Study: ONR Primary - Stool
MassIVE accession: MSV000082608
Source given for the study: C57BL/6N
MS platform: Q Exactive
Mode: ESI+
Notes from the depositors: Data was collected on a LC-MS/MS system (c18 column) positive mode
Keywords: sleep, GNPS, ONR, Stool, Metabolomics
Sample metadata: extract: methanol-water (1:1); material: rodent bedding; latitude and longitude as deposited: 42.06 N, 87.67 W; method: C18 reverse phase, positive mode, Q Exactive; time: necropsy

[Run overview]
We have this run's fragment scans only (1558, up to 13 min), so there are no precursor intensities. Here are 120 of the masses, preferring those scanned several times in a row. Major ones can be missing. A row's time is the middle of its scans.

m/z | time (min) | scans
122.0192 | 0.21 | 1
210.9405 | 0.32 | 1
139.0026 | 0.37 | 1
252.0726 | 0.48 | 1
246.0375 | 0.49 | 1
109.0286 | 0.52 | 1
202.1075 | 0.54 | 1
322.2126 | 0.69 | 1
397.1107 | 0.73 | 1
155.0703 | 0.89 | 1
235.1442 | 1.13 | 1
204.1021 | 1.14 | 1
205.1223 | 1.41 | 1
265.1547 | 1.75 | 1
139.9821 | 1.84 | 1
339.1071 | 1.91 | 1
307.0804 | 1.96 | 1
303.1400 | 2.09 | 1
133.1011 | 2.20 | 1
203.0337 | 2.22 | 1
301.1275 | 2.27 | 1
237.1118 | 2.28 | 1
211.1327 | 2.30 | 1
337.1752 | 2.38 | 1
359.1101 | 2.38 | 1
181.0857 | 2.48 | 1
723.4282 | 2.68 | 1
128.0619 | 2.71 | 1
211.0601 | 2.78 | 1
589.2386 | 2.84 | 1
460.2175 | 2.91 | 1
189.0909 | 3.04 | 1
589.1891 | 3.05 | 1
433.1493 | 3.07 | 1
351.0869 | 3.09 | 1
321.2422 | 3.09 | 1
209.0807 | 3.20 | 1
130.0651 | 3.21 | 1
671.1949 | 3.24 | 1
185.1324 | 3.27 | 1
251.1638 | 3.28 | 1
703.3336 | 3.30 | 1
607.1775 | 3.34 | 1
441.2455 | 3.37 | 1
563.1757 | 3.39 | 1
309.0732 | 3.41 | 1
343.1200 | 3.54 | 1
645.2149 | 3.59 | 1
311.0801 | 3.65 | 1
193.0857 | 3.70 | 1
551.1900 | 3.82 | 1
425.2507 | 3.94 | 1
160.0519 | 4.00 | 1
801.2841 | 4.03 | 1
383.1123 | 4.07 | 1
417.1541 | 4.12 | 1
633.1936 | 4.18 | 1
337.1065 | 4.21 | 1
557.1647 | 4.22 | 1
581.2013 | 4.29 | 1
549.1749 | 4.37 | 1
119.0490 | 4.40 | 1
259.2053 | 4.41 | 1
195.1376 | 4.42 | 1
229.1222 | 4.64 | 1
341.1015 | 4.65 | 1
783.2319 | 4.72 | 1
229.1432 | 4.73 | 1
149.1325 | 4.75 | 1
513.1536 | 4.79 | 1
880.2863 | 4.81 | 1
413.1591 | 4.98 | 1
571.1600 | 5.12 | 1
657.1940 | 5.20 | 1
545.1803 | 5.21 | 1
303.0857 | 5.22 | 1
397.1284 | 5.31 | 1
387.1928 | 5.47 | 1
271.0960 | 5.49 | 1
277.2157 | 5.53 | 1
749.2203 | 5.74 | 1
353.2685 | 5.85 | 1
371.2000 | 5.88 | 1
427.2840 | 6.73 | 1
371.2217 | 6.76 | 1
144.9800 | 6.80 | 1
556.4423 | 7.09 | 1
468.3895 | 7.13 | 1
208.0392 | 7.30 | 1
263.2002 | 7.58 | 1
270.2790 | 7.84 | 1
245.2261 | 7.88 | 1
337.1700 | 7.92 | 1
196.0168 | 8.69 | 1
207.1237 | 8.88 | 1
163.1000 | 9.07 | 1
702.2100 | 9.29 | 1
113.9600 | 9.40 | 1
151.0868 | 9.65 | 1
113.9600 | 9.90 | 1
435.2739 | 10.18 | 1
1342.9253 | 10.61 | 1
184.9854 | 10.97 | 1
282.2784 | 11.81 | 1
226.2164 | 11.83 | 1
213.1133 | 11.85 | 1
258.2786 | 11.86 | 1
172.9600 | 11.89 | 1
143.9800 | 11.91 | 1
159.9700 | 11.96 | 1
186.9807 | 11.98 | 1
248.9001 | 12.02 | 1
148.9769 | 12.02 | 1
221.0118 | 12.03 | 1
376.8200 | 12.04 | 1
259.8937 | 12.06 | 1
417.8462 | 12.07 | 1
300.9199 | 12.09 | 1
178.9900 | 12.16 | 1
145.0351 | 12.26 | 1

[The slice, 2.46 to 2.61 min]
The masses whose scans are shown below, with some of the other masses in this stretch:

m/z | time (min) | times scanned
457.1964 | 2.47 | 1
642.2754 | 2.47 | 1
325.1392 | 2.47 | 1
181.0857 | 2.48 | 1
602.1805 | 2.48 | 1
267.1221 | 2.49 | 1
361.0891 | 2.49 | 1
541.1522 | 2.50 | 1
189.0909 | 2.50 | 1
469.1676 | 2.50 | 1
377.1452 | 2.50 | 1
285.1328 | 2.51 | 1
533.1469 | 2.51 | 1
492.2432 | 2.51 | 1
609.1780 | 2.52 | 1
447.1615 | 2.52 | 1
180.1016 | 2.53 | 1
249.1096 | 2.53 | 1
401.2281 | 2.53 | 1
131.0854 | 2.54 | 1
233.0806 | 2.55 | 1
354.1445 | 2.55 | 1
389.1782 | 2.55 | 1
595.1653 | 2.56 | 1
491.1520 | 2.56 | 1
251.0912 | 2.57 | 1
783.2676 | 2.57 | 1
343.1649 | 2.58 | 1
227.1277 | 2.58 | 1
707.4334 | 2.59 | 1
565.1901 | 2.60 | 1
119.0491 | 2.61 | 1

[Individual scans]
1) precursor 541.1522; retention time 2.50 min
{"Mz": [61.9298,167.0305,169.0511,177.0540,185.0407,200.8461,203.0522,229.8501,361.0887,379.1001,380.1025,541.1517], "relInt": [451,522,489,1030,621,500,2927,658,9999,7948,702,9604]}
Tentative: Sibiricose A5 (C22H30O14, [M+Na]+), COc1cc(C=CC(=O)OC2C(O)C(CO)OC2(CO)OC2OC(CO)C(O)C(O)C2O)ccc1O, or a close isomer.
Annotated peaks:
  167.0305: C6H8NaO4+
  177.0540: C10H9O3+
  203.0522: C6H12NaO6+
  361.0887: C16H18NaO8+ loss of C6H12O6
  379.1001: C16H20NaO9+ loss of C6H10O5
  541.1517: C22H30NaO14+ (precursor)

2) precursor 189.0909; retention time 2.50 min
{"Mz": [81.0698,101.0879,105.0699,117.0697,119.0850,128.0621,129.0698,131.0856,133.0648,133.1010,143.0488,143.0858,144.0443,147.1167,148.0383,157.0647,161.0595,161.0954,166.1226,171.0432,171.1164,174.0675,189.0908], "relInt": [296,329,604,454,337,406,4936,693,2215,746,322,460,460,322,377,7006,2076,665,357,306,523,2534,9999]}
Ion formula C12H13O2+; adduct and structure open.
Annotated peaks:
  81.0698: C6H9+ loss of C6H4O2
  105.0699: C8H9+ loss of C4H4O2
  117.0697: C9H9+ loss of C3H4O2
  119.0850: C9H11+ loss of C3H2O2
  129.0698: C10H9+ loss of C2H4O2
  131.0856: C10H11+ loss of C2H2O2
  133.0648: C9H9O+ loss of C3H4O
  133.1010: C10H13+ loss of C2O2
  143.0488: C10H7O+ loss of C2H6O
  143.0858: C11H11+ loss of CH2O2
  157.0647: C11H9O+ loss of CH4O
  161.0595: C10H9O2+ loss of C2H4
  161.0954: C11H13O+ loss of CO
  174.0675: C11H10O2+•
  189.0908: C12H13O2+ (precursor)

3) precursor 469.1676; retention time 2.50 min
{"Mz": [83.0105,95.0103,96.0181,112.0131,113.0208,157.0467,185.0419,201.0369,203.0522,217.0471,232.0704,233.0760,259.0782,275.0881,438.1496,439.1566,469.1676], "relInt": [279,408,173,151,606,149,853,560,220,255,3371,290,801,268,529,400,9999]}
[M+Na]+ of C20H30O11; a weak lead is COc1cc(C=CCO)cc(OC)c1OC(CO)COC1OC(CO)C(O)C(O)C1O or something close to it. Likely class: Organooxygen compounds.
Annotated peaks:
  83.0105: C2H4NaO2+
  95.0103: C3H4NaO2+
  113.0208: C3H6NaO3+
  157.0467: C5H10NaO4+
  185.0419: C6H10NaO5+
  201.0369: C6H10NaO6+
  203.0522: C6H12NaO6+
  217.0471: C10H10NaO4+
  232.0704: C11H13NaO4+•
  259.0782: C9H16NaO7+
  275.0881: C13H16NaO5+ loss of C7H14O6
  438.1496: C19H27NaO10+•
  439.1566: C19H28NaO10+ loss of CH2O
  469.1676: C20H30NaO11+ (precursor)

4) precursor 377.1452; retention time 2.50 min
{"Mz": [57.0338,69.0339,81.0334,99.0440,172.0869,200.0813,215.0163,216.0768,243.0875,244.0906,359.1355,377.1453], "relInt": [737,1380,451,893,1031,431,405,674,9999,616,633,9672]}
Riboflavin, C17H20N4O6, [M+H]+, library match (level 2). SMILES C(O)C(O)C(O)C(O)Cn1c2nc(=O)nc(O)c-2nc2cc(C)c(C)cc21.
Annotated peaks:
  57.0338: C3H5O+
  69.0339: C4H5O+
  81.0334: C5H5O+
  99.0440: C5H7O2+
  172.0869: C10H10N3+
  200.0813: C11H10N3O+ loss of C6H11NO5
  216.0768: C11H10N3O2+ loss of C6H11NO4
  243.0875: C12H11N4O2+ from *n1c2nc(=O)nc(O)c-2nc2cc(C)c(C)cc21
  359.1355: C17H19N4O5+ loss of H2O
  377.1453: C17H21N4O6+ (precursor)

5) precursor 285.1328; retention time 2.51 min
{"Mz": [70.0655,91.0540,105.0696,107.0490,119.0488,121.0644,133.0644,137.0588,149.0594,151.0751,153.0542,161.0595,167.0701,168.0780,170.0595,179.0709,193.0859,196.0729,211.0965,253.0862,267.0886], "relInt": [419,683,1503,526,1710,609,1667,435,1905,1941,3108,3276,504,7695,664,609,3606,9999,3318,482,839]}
C14H21O6+; most likely C14H20O6 as [M+H]+. No structure assigned.
Annotated peaks:
  91.0540: C7H7+ loss of C7H14O6
  105.0696: C8H9+ loss of C6H12O6
  107.0490: C7H7O+ loss of C7H14O5
  119.0488: C8H7O+ loss of C6H14O5
  121.0644: C8H9O+ loss of C6H12O5
  133.0644: C9H9O+ loss of C5H12O5
  137.0588: C8H9O2+ loss of C6H12O4
  149.0594: C9H9O2+ loss of C5H12O4
  151.0751: C9H11O2+ loss of C5H10O4
  153.0542: C8H9O3+ loss of C6H12O3
  167.0701: C9H11O3+ loss of C5H10O3
  168.0780: C9H12O3+•
  179.0709: C10H11O3+ loss of C4H10O3
  193.0859: C11H13O3+ loss of C3H8O3
  196.0729: C10H12O4+•
  211.0965: C11H15O4+ loss of C3H6O2

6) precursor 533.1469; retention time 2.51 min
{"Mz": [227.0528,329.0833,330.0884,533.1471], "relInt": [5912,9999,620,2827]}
C20H30NaO15+; most likely C20H30O15 as [M+Na]+. No structure assigned. Likely class: Carboxylic acids and derivatives.
Possible structures for C20H30O15 [M+Na]+ (probability):
  0.11 CC(=O)OCC1OC(OC2(COC(C)=O)OC(CO)C(O)C2O)C(OC(C)=O)C(O)C1OC(C)=O
  0.11 CC(=O)OCC1OC(OC2(COC(C)=O)OC(CO)C(O)C2O)C(OC(C)=O)C(OC(C)=O)C1O
  0.78 none of these
Annotated peaks:
  227.0528: C8H12NaO6+
  329.0833: C12H18NaO9+
  533.1471: C20H30NaO15+ (precursor)

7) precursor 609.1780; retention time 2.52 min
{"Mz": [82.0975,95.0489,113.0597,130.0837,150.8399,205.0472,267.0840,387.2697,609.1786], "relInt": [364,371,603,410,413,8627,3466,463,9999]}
Ion formula probably C26H34NaO15+.
Annotated peaks:
  95.0489: C6H7O+
  113.0597: C6H9O2+
  205.0472: C9H10NaO4+
  267.0840: C11H16NaO6+
  609.1786: C26H34NaO15+ (precursor)

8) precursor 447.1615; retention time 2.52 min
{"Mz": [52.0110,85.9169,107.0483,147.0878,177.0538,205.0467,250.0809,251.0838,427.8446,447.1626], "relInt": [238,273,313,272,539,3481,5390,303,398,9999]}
C21H28NaO9+; most likely C21H28O9 as [M+Na]+. No structure assigned.
Possible structures for C21H28O9 [M+Na]+ (probability):
  0.46 COc1cc(C(O)C(CO)Oc2c(OC)cc(CC(O)CO)cc2OC)ccc1O
  0.08 COc1cc(C(O)C(CO)Oc2c(OC)cc(C(C)O)cc2OC)cc(OC)c1O
  0.46 none of these
Annotated peaks:
  107.0483: C7H7O+
  177.0538: C10H9O3+
  205.0467: C9H10NaO4+
  250.0809: C11H15NaO5+•
  447.1626: C21H28NaO9+ (precursor)

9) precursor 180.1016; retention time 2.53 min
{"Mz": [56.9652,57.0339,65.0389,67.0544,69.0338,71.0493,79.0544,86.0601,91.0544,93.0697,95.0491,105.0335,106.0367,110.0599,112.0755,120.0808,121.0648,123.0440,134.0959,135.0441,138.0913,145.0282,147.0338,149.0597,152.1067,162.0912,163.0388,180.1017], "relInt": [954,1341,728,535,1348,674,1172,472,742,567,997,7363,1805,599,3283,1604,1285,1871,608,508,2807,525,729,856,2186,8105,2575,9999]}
Ion formula C10H14NO2+; adduct and structure open.
Annotated peaks:
  57.0339: C3H5O+ loss of C7H9NO
  65.0389: C5H5+ loss of C5H9NO2
  67.0544: C5H7+ loss of C5H7NO2
  69.0338: C4H5O+ loss of C6H9NO
  71.0493: C4H7O+ loss of C6H7NO
  79.0544: C6H7+ loss of C4H7NO2
  86.0601: C4H8NO+ loss of C6H6O
  91.0544: C7H7+ loss of C3H7NO2
  93.0697: C7H9+ loss of C3H5NO2
  95.0491: C6H7O+ loss of C4H7NO
  105.0335: C7H5O+ loss of C3H9NO
  110.0599: C6H8NO+ loss of C4H6O
  112.0755: C6H10NO+ loss of C4H4O
  120.0808: C8H10N+ loss of C2H4O2
  121.0648: C8H9O+ loss of C2H5NO
  123.0440: C7H7O2+ loss of C3H7N
  134.0959: C9H12N+ loss of CH2O2
  135.0441: C8H7O2+ loss of C2H7N
  138.0913: C8H12NO+ loss of C2H2O
  149.0597: C9H9O2+ loss of CH5N
  152.1067: C9H14NO+ loss of CO
  162.0912: C10H12NO+ loss of H2O
  180.1017: C10H14NO2+ (precursor)

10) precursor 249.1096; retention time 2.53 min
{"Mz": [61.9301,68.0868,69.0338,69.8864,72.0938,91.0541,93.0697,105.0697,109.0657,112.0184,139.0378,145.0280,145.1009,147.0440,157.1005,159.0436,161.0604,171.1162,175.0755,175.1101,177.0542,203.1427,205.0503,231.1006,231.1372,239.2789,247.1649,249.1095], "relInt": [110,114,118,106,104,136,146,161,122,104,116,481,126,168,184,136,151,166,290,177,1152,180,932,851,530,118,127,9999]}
Ion formula probably C12H18NaO4+.

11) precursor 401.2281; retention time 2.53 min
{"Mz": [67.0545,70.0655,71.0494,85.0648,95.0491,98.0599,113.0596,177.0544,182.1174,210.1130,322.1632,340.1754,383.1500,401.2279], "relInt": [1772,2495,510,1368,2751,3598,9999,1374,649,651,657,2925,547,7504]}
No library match. Formula candidates: C19H33N2O7+, score 0.82. Top candidate: [M+H]+ of C19H32N2O7. If C19H33N2O7+: peaks explained: 340.1754 C17H26NO6+, 210.1130 C11H16NO3+, 182.1174 C10H16NO2+, 177.0544 C10H9O3+, 113.0596 C6H9O2+, 98.0599 C5H8NO+, 95.0491 C6H7O+, 85.0648 C5H9O+, 71.0494 C4H7O+, 70.0655 C4H8N+, 67.0545 C5H7+.

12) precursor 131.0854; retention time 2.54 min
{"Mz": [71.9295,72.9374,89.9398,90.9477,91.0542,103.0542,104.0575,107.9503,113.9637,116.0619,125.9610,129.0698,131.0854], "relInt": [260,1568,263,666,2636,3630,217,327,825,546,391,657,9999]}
Ion formula C10H11+; adduct and structure open.
Annotated peaks:
  91.0542: C7H7+ loss of C3H4
  103.0542: C8H7+ loss of C2H4
  116.0619: C9H8+•
  131.0854: C10H11+ (precursor)

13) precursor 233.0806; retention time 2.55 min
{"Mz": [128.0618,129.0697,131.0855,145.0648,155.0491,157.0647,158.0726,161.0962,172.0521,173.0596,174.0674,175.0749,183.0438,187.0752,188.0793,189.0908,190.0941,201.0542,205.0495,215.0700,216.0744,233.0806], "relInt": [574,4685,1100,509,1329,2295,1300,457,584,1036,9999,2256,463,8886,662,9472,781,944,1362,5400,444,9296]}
Ion formula C13H13O4+; adduct and structure open.
Annotated peaks:
  129.0697: C10H9+ loss of C3H4O4
  131.0855: C10H11+ loss of C3H2O4
  145.0648: C10H9O+ loss of C3H4O3
  155.0491: C11H7O+ loss of C2H6O3
  157.0647: C11H9O+ loss of C2H4O3
  158.0726: C11H10O+•
  161.0962: C11H13O+ loss of C2O3
  173.0596: C11H9O2+ loss of C2H4O2
  174.0674: C11H10O2+•
  175.0749: C11H11O2+ loss of C2H2O2
  183.0438: C12H7O2+
  187.0752: C12H11O2+ loss of CH2O2
  189.0908: C12H13O2+ loss of CO2
  201.0542: C12H9O3+ loss of CH4O
  205.0495: C11H9O4+ loss of C2H4
  215.0700: C13H11O3+ loss of H2O
  233.0806: C13H13O4+ (precursor)

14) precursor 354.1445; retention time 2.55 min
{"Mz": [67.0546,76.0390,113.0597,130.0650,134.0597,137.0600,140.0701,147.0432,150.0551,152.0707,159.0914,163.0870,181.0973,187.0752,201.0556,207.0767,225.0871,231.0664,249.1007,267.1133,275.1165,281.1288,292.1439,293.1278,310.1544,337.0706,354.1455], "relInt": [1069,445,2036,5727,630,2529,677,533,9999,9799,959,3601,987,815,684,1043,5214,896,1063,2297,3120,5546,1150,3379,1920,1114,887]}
C19H20N3O4+; most likely C19H19N3O4 as [M+H]+. No structure assigned.
Possible structures for C19H19N3O4 [M+H]+ (probability):
  0.46 Cc1ncc(CO)c(C2NC(C(=O)O)Cc3c2[nH]c2ccccc32)c1O
  0.09 Cc1ncc(CO)c(C=NC(Cc2c[nH]c3ccccc23)C(=O)O)c1O
  0.03 O=C(O)C1=CC(=CC=NC(Cc2c[nH]c3ccccc23)C(=O)O)CCN1
  0.42 none of these
Annotated peaks:
  67.0546: C5H7+
  76.0390: C2H6NO2+
  113.0597: C6H9O2+
  130.0650: C9H8N+
  134.0597: C8H8NO+
  137.0600: C8H9O2+
  140.0701: C7H10NO2+
  147.0432: C9H7O2+
  150.0551: C8H8NO2+
  152.0707: C8H10NO2+
  159.0914: C10H11N2+ loss of C9H9NO4
  163.0870: C9H11N2O+ loss of C10H9NO3
  181.0973: C9H13N2O2+ loss of C10H7NO2
  187.0752: C12H11O2+ loss of C7H9N3O2
  207.0767: C10H11N2O3+ loss of C9H9NO
  225.0871: C10H13N2O4+ loss of C9H7N
  267.1133: C16H15N2O2+ loss of C3H5NO2
  281.1288: C17H17N2O2+ loss of C2H3NO2
  292.1439: C18H18N3O+ loss of CH2O3
  293.1278: C18H17N2O2+ loss of CH3NO2
  310.1544: C18H20N3O2+ loss of CO2
  354.1455: C19H20N3O4+ (precursor)

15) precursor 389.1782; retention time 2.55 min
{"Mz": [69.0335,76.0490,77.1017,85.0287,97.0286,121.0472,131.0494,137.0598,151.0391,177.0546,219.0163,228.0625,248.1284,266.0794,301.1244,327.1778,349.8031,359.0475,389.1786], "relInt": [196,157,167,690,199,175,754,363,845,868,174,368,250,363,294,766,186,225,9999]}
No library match. No formula scored well. Low-mass fragments fit 137.0598 C8H9O2+, 97.0286 C5H5O2+, 85.0287 C4H5O2+, 69.0335 C4H5O+.

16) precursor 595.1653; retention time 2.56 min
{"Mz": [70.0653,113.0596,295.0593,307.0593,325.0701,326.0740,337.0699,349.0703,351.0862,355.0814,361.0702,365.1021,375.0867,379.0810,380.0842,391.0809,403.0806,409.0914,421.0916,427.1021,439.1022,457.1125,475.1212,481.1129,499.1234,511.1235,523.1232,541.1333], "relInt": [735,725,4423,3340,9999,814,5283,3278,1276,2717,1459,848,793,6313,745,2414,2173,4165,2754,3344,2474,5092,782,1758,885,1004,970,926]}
Ion formula C27H31O15+; adduct and structure open.
Annotated peaks:
  113.0596: C6H9O2+
  295.0593: C17H11O5+
  307.0593: C18H11O5+
  325.0701: C18H13O6+
  337.0699: C19H13O6+
  351.0862: C20H15O6+
  355.0814: C19H15O7+
  365.1021: C21H17O6+
  427.1021: C22H19O9+ loss of C5H12O6
  457.1125: C23H21O10+ loss of C4H10O5
  481.1129: C25H21O10+
  499.1234: C25H23O11+
  511.1235: C26H23O11+
  523.1232: C27H23O11+
  541.1333: C27H25O12+ loss of 3 H2O

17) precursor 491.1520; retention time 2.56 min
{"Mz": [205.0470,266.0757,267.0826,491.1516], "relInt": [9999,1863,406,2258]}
C22H28NaO11+; most likely C22H28O11 as [M+Na]+. No structure assigned.
Possible structures for C22H28O11 [M+Na]+ (probability):
  0.19 COc1cc(C(=O)C(CO)Oc2c(OC)cc(C(O)C(O)CO)cc2OC)cc(OC)c1O (in silico)
  0.81 none of these
Annotated peaks:
  205.0470: C9H10NaO4+
  266.0757: C11H15NaO6+•
  491.1516: C22H28NaO11+ (precursor)

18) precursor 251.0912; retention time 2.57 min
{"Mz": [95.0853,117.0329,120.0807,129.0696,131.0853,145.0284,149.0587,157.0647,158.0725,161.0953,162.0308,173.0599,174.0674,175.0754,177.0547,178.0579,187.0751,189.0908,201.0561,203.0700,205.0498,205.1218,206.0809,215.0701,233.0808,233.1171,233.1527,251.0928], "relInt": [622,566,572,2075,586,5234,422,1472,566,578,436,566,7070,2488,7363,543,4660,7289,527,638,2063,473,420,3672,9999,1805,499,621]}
C13H15O5+; most likely C13H14O5 as [M+H]+. No structure assigned.
Possible structures for C13H14O5 [M+H]+ (probability):
  0.10 Citrinin, CC1=C2C(=COC(C)C2C)C(=O)C(C(=O)O)=C1O
  0.90 none of these
Annotated peaks:
  95.0853: C7H11+ loss of C6H4O5
  117.0329: C8H5O+ loss of C5H10O4
  129.0696: C10H9+ loss of C3H6O5
  131.0853: C10H11+ loss of C3H4O5
  145.0284: C9H5O2+ loss of C4H10O3
  149.0587: C9H9O2+ loss of C4H6O3
  157.0647: C11H9O+ loss of C2H6O4
  161.0953: C11H13O+ loss of C2H2O4
  173.0599: C11H9O2+ loss of C2H6O3
  174.0674: C11H10O2+•
  175.0754: C11H11O2+ loss of C2H4O3
  177.0547: C10H9O3+ loss of C3H6O2
  187.0751: C12H11O2+ loss of CH2O2 + H2O
  189.0908: C12H13O2+ loss of CH2O3
  203.0700: C12H11O3+ loss of CH4O2
  205.0498: C11H9O4+ loss of C2H6O
  215.0701: C13H11O3+ loss of 2 H2O
  233.0808: C13H13O4+ loss of H2O
  251.0928: C13H15O5+ (precursor)

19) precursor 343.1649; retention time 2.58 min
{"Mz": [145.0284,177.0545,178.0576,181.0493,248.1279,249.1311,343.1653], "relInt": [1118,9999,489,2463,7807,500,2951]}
C19H23N2O4+; most likely C19H22N2O4 as [M+H]+. No structure assigned.
Annotated peaks:
  145.0284: C9H5O2+ loss of C10H18N2O2
  177.0545: C10H9O3+ loss of C9H14N2O
  181.0493: C9H9O4+ loss of C10H14N2
  248.1279: C14H18NO3+ loss of C5H5NO
  343.1653: C19H23N2O4+ (precursor)

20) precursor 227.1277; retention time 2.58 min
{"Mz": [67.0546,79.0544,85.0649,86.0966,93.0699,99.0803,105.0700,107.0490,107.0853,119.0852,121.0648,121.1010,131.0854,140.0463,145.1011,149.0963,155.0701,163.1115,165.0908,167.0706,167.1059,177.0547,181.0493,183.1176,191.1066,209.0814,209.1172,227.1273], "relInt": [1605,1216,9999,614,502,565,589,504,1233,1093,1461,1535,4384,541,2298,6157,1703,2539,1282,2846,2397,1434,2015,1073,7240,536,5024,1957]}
Ion formula C12H19O4+; adduct and structure open. Likely class: Fatty Acyls. Possibly formed in the source.
Annotated peaks:
  67.0546: C5H7+ loss of C7H12O4
  79.0544: C6H7+ loss of C6H12O4
  85.0649: C5H9O+ loss of C7H10O3
  93.0699: C7H9+ loss of C5H10O4
  99.0803: C6H11O+ loss of C6H8O3
  105.0700: C8H9+ loss of C4H10O4
  107.0490: C7H7O+ loss of C5H12O3
  107.0853: C8H11+ loss of C4H8O4
  119.0852: C9H11+ loss of C3H8O4
  121.0648: C8H9O+ loss of C4H10O3
  121.1010: C9H13+ loss of C3H6O4
  131.0854: C10H11+
  145.1011: C11H13+
  149.0963: C10H13O+ loss of C2H6O3
  155.0701: C8H11O3+ loss of C4H8O
  163.1115: C11H15O+ loss of CH2O2 + H2O
  165.0908: C10H13O2+ loss of C2H6O2
  167.0706: C9H11O3+ loss of C3H8O
  167.1059: C10H15O2+ loss of C2H4O2
  191.1066: C12H15O2+ loss of 2 H2O
  209.1172: C12H17O3+ loss of H2O
  227.1273: C12H19O4+ (precursor)

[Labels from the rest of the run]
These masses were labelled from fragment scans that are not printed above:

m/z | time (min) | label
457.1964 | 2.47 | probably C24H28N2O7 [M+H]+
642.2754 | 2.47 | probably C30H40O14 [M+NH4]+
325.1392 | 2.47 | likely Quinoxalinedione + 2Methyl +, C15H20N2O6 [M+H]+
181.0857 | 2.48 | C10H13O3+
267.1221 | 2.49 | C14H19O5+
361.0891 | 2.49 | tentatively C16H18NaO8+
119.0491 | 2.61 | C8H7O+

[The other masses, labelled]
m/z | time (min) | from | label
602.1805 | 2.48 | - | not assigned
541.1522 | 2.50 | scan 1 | tentatively Sibiricose A5 or an isomer, C22H30O14 [M+Na]+
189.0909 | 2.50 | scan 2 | C12H13O2+
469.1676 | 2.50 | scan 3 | tentatively COc1cc(C=CCO)cc(OC)c1OC(CO)COC1OC(CO)C(O)C(O)C1O or an isomer, C20H30O11 [M+Na]+
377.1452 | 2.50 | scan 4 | putatively Riboflavin, C17H20N4O6 [M+H]+
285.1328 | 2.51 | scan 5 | probably C14H20O6 [M+H]+
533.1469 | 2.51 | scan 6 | probably C20H30O15 [M+Na]+
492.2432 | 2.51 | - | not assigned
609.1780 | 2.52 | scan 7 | tentatively C26H34NaO15+
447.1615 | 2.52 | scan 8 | probably C21H28O9 [M+Na]+
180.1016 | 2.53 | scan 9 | C10H14NO2+
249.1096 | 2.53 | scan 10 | tentatively C12H18NaO4+
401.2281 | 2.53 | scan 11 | not assigned
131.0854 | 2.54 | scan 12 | C10H11+
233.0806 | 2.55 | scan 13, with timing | probably [M+H-H2O]+ of the molecule that gives 251.0912 (C13H14O5)
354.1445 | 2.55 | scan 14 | probably C19H19N3O4 [M+H]+
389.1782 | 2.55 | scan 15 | not assigned
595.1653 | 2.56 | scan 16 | C27H31O15+
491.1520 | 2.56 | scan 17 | probably C22H28O11 [M+Na]+
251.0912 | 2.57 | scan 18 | probably C13H14O5 [M+H]+
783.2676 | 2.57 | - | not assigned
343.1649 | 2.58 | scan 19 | probably C19H22N2O4 [M+H]+
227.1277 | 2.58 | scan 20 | C12H19O4+
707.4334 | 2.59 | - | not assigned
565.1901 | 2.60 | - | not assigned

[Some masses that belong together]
- At 2.57 min, 2 masses probably come from one molecule, C13H14O5: 251.0912 [M+H]+ and 233.0806 [M+H-H2O]+.